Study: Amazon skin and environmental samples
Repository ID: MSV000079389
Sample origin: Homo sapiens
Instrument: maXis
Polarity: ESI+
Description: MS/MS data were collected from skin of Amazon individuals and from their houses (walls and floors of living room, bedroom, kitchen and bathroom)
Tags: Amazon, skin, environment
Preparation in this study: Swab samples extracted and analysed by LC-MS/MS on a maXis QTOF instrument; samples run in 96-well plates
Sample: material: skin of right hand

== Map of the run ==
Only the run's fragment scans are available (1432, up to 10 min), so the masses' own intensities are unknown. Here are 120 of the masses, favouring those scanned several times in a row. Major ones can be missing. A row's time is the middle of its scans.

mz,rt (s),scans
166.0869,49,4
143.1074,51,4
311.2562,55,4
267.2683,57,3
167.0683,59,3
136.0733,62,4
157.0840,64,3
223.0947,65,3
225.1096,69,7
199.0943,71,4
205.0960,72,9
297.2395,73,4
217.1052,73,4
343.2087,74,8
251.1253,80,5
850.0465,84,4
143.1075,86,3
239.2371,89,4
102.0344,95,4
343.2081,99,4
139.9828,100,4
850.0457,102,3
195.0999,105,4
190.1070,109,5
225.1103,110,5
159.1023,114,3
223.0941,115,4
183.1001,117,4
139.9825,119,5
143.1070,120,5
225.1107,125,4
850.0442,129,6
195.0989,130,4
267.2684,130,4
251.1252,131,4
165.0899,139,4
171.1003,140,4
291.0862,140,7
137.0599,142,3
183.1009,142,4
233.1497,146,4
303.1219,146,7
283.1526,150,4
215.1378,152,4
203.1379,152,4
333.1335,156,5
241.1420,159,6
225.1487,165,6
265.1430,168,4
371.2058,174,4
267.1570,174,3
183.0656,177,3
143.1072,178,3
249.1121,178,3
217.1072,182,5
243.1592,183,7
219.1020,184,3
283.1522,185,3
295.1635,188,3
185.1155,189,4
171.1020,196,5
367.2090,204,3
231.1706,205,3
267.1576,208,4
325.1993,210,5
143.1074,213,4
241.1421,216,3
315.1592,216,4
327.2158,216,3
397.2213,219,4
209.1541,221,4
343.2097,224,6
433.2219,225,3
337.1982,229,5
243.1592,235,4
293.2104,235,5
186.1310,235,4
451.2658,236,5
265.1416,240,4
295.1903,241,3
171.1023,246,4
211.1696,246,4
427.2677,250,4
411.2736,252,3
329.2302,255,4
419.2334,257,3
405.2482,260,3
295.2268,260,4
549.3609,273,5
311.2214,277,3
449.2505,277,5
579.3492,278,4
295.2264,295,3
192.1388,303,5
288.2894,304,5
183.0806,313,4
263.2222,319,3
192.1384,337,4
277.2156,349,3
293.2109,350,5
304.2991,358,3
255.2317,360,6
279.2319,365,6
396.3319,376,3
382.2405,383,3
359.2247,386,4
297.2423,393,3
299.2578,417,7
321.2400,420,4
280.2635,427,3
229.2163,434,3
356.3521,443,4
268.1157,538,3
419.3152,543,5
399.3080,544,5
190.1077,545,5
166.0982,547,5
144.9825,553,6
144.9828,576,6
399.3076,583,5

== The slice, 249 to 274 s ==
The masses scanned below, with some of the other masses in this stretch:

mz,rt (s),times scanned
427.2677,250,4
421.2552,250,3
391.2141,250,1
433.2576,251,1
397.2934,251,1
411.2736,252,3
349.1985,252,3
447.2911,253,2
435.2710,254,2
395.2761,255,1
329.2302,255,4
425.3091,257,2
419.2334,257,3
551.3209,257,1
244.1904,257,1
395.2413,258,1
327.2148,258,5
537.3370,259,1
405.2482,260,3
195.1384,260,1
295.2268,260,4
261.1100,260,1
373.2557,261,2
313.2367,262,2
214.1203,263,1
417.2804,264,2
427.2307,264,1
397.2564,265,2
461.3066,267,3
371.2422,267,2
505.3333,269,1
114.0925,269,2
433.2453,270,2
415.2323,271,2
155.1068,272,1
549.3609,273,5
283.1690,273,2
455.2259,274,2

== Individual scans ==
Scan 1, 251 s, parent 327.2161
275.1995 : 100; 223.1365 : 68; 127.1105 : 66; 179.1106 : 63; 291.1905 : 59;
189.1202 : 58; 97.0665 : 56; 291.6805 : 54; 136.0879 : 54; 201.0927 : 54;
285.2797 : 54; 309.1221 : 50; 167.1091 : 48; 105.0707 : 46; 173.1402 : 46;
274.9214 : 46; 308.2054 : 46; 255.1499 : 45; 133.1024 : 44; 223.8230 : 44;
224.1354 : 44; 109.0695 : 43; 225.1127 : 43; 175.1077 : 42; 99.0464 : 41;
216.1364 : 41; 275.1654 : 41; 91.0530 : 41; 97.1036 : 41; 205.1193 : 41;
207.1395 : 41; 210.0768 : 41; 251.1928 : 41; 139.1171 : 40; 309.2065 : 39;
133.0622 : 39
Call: Tentative composition C18H31O5+. Much of the strong signal is not assigned to this ion.

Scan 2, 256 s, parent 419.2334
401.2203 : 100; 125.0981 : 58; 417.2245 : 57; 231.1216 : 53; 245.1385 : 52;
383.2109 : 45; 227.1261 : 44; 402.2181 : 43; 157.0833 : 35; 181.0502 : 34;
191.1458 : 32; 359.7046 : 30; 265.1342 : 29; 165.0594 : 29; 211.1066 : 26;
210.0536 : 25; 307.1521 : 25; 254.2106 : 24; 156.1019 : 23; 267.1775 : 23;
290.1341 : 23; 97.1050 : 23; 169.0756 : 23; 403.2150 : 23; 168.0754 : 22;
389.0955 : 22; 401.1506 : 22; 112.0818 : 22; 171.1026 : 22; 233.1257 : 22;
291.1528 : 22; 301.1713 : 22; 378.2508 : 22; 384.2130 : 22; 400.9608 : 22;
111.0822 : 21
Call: Neutral losses: 2 H2O to 383.2109.

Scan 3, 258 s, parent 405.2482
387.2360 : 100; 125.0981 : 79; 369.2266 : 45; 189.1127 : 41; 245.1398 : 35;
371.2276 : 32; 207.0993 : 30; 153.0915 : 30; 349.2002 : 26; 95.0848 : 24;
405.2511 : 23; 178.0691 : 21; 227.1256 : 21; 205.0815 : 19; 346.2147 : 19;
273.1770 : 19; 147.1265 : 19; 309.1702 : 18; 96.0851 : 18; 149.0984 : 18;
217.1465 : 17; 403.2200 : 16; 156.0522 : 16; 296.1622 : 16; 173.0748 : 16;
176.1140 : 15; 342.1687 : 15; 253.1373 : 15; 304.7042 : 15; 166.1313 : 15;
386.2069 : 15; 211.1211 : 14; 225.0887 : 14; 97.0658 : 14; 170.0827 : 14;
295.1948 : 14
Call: Tentative composition C21H35F2O5+. This scan alone may not settle the call.

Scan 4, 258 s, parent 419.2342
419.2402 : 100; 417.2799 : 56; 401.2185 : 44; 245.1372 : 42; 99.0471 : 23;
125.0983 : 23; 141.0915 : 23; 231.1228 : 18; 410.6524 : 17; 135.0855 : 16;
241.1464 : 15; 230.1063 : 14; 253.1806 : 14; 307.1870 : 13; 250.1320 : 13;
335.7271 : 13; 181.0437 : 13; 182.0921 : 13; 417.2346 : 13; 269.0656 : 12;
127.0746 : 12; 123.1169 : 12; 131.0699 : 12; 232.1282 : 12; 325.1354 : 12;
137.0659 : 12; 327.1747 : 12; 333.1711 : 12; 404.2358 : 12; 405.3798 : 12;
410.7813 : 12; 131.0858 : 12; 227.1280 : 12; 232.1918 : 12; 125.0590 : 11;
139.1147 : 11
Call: Low-mass fragments fit 141.0915 C8H13O2+, 131.0858 C10H11+, 123.1169 C9H15+.

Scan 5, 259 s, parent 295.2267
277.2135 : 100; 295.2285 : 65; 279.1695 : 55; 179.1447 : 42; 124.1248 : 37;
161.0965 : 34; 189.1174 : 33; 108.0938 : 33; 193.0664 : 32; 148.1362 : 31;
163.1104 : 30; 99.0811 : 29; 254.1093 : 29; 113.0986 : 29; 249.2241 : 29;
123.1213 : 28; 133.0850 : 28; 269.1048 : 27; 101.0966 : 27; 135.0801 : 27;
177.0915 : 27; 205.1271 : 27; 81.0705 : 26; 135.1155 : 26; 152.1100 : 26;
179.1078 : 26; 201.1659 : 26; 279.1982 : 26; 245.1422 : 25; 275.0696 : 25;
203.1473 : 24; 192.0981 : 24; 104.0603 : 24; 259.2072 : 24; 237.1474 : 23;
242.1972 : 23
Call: The ion is C18H31O3+.

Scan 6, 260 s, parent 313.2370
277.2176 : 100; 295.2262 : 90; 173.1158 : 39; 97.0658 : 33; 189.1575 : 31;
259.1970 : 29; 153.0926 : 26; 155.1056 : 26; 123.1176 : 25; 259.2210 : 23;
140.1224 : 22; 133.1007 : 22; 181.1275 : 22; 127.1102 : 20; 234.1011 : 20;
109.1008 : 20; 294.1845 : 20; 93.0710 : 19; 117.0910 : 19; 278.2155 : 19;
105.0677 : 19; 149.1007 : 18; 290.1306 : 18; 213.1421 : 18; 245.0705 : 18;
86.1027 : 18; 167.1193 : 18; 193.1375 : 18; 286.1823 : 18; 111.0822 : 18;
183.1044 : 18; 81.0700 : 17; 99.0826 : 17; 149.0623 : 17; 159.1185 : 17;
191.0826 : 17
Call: Ion C18H33O4+, likely [M+H]+ of C18H32O4; structure open. Much of the strong signal is not assigned to this ion.

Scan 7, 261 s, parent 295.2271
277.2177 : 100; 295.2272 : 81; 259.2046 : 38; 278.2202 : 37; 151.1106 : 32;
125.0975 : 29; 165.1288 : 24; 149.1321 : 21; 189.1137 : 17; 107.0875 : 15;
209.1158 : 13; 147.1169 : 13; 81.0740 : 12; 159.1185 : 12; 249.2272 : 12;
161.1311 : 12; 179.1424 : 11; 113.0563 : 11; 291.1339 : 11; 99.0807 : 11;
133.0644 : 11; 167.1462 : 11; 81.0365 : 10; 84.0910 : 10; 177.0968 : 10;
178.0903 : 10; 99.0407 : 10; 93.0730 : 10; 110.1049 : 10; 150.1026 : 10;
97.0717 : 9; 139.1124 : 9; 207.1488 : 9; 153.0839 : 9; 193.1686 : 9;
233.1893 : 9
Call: The ion is C18H31O3+. This scan alone may not settle the call.

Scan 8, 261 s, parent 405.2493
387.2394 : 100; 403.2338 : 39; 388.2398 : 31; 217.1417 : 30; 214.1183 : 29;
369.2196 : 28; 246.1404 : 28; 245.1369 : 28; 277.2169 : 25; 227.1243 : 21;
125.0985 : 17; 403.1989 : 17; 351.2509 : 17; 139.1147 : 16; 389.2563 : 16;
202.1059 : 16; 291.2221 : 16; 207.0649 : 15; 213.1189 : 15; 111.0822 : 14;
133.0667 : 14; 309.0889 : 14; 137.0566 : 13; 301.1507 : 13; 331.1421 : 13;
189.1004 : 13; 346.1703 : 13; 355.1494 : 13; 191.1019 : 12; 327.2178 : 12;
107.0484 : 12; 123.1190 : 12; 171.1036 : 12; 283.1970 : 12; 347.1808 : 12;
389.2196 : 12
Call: The ion is C20H37O8+. This scan alone may not settle the call. Much of the strong signal is not assigned to this ion.

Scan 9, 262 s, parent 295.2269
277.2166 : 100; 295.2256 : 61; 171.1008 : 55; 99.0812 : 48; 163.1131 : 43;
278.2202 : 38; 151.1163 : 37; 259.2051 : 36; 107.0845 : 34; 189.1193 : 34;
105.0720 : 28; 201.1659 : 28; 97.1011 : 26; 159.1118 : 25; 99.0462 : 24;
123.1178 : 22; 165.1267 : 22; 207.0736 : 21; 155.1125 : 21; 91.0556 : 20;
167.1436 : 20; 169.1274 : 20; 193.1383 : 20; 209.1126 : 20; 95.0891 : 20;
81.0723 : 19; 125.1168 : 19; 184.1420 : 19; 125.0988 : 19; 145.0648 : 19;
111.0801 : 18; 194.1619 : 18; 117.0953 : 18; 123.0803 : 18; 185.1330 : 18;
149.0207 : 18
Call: The ion is C18H31O3+.

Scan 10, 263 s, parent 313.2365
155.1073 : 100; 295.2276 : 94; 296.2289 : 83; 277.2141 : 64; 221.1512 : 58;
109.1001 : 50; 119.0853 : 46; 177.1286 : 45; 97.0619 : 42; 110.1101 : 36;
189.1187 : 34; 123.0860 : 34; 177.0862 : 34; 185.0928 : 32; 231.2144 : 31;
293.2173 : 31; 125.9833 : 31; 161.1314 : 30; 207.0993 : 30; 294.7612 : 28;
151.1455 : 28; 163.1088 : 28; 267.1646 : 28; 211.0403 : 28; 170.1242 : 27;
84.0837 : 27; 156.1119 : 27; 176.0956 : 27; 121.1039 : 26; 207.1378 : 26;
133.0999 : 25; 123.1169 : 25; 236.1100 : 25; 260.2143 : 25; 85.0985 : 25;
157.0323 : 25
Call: Tentative composition C18H33O4+. Much of the strong signal is not assigned to this ion.

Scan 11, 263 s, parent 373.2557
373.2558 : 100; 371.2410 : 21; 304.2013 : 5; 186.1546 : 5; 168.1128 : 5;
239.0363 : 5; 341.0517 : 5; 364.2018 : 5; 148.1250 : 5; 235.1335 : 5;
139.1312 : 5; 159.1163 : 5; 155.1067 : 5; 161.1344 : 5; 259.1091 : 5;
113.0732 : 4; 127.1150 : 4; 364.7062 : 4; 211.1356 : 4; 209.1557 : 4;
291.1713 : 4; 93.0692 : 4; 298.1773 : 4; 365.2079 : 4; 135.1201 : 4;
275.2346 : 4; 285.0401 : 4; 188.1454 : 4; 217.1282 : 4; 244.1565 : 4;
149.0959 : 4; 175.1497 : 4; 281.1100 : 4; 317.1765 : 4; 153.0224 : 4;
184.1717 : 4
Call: Low-mass fragments fit 159.1163 C12H15+, 93.0692 C7H9+.

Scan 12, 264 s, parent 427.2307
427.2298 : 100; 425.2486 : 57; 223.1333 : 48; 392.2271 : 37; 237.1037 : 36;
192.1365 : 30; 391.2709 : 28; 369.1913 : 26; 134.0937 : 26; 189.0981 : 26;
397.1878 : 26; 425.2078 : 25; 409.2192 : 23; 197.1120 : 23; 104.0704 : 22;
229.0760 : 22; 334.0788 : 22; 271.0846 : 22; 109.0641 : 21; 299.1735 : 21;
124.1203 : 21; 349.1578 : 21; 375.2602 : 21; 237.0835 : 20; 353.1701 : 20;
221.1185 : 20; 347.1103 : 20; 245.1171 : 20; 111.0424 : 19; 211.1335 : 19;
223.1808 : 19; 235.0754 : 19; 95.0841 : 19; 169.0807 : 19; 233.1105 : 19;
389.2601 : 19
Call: Tentative composition C20H36NaO8+. This ion alone may not settle the call. Much of the strong signal is not assigned to this ion.

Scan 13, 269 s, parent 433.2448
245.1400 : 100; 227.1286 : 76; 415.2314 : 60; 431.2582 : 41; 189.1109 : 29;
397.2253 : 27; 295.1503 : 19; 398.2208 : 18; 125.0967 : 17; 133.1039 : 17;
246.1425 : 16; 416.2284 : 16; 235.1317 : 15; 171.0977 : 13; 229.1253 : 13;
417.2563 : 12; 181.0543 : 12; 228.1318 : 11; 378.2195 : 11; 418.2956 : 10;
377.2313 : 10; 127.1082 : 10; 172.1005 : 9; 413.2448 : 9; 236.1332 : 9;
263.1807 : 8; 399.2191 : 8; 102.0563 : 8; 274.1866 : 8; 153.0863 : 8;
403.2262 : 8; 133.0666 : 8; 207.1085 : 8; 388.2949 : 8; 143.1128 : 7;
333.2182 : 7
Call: Tentative composition C21H37O9+.

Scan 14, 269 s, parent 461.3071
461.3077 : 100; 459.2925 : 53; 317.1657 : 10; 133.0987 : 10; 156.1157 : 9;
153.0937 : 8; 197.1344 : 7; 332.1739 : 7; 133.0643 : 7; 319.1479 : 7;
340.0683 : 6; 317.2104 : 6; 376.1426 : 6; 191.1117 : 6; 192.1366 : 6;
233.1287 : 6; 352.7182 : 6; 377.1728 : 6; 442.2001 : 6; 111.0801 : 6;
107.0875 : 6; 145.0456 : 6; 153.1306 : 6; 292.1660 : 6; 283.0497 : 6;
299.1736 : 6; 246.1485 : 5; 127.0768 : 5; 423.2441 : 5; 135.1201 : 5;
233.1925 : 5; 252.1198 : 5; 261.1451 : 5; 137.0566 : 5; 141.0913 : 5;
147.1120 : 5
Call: Low-mass fragments fit 147.1120 C6H15N2O2+, 141.0913 C8H13O2+.

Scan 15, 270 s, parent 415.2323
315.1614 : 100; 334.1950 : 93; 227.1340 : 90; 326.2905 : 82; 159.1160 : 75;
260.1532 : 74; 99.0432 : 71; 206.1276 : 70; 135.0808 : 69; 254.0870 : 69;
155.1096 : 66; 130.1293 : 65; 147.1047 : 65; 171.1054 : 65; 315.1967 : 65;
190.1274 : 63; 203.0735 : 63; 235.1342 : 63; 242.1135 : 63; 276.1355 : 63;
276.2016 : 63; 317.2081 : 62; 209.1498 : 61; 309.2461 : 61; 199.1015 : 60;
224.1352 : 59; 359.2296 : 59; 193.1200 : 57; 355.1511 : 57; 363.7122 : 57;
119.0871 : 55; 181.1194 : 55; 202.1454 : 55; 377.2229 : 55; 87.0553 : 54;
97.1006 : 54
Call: Tentative composition C21H35O8+. This ion alone may not settle the call.

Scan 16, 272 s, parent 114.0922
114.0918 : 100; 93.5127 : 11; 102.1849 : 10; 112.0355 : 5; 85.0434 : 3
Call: The ion is C6H12NO+. This scan alone may not settle the call.

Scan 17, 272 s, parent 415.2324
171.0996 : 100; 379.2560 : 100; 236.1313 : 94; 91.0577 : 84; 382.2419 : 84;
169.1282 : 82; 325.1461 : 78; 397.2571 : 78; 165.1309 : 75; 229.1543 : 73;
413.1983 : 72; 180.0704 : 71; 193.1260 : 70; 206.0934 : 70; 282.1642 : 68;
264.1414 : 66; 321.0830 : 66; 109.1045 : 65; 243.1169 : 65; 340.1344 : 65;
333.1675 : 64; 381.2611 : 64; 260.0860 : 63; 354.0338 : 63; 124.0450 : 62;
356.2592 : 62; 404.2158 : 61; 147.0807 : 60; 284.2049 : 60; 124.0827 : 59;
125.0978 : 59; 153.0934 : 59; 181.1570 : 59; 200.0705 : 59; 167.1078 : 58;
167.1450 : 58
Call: Tentative composition C21H35O8+. This ion alone may not settle the call.

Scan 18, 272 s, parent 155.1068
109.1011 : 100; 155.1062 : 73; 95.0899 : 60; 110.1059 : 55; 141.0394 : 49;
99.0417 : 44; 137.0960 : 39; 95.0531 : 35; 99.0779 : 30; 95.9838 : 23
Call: The ion is C9H15O2+. This scan alone may not settle the call.

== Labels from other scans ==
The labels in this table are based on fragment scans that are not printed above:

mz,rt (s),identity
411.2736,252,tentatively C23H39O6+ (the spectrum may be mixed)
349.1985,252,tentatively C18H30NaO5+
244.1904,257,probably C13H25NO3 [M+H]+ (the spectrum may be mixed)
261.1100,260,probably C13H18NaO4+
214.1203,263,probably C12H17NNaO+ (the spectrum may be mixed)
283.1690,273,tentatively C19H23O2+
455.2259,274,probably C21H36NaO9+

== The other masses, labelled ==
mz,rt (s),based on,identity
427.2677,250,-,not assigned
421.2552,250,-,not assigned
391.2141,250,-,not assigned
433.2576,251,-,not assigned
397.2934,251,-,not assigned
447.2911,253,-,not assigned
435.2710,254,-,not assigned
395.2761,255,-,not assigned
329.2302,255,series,"probably an ethoxylated polymer, one of a series with steps of C2H4O"
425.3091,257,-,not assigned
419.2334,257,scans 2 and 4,not assigned
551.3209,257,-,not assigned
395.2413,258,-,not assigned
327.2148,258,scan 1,tentatively C18H31O5+ (the spectrum may be mixed)
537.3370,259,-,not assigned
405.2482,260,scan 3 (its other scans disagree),tentatively C21H35F2O5+
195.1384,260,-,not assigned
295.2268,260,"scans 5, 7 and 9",probably C18H31O3+
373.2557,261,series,"probably an ethoxylated polymer, one of a series with steps of C2H4O"
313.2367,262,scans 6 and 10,probably C18H32O4 [M+H]+ (the spectrum may be mixed)
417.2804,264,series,"probably an ethoxylated polymer, one of a series with steps of C2H4O"
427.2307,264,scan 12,tentatively C20H36NaO8+ (the spectrum may be mixed)
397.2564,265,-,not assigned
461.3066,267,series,"probably an ethoxylated polymer, one of a series with steps of C2H4O"
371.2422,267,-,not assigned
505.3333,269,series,"probably an ethoxylated polymer, one of a series with steps of C2H4O"
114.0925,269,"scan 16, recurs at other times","probably C6H12NO+ (perhaps background, or a peak's tail)"
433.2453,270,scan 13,tentatively C21H37O9+
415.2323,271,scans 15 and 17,tentatively C21H35O8+
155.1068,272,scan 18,probably C9H15O2+
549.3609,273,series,"probably an ethoxylated polymer, one of a series with steps of C2H4O"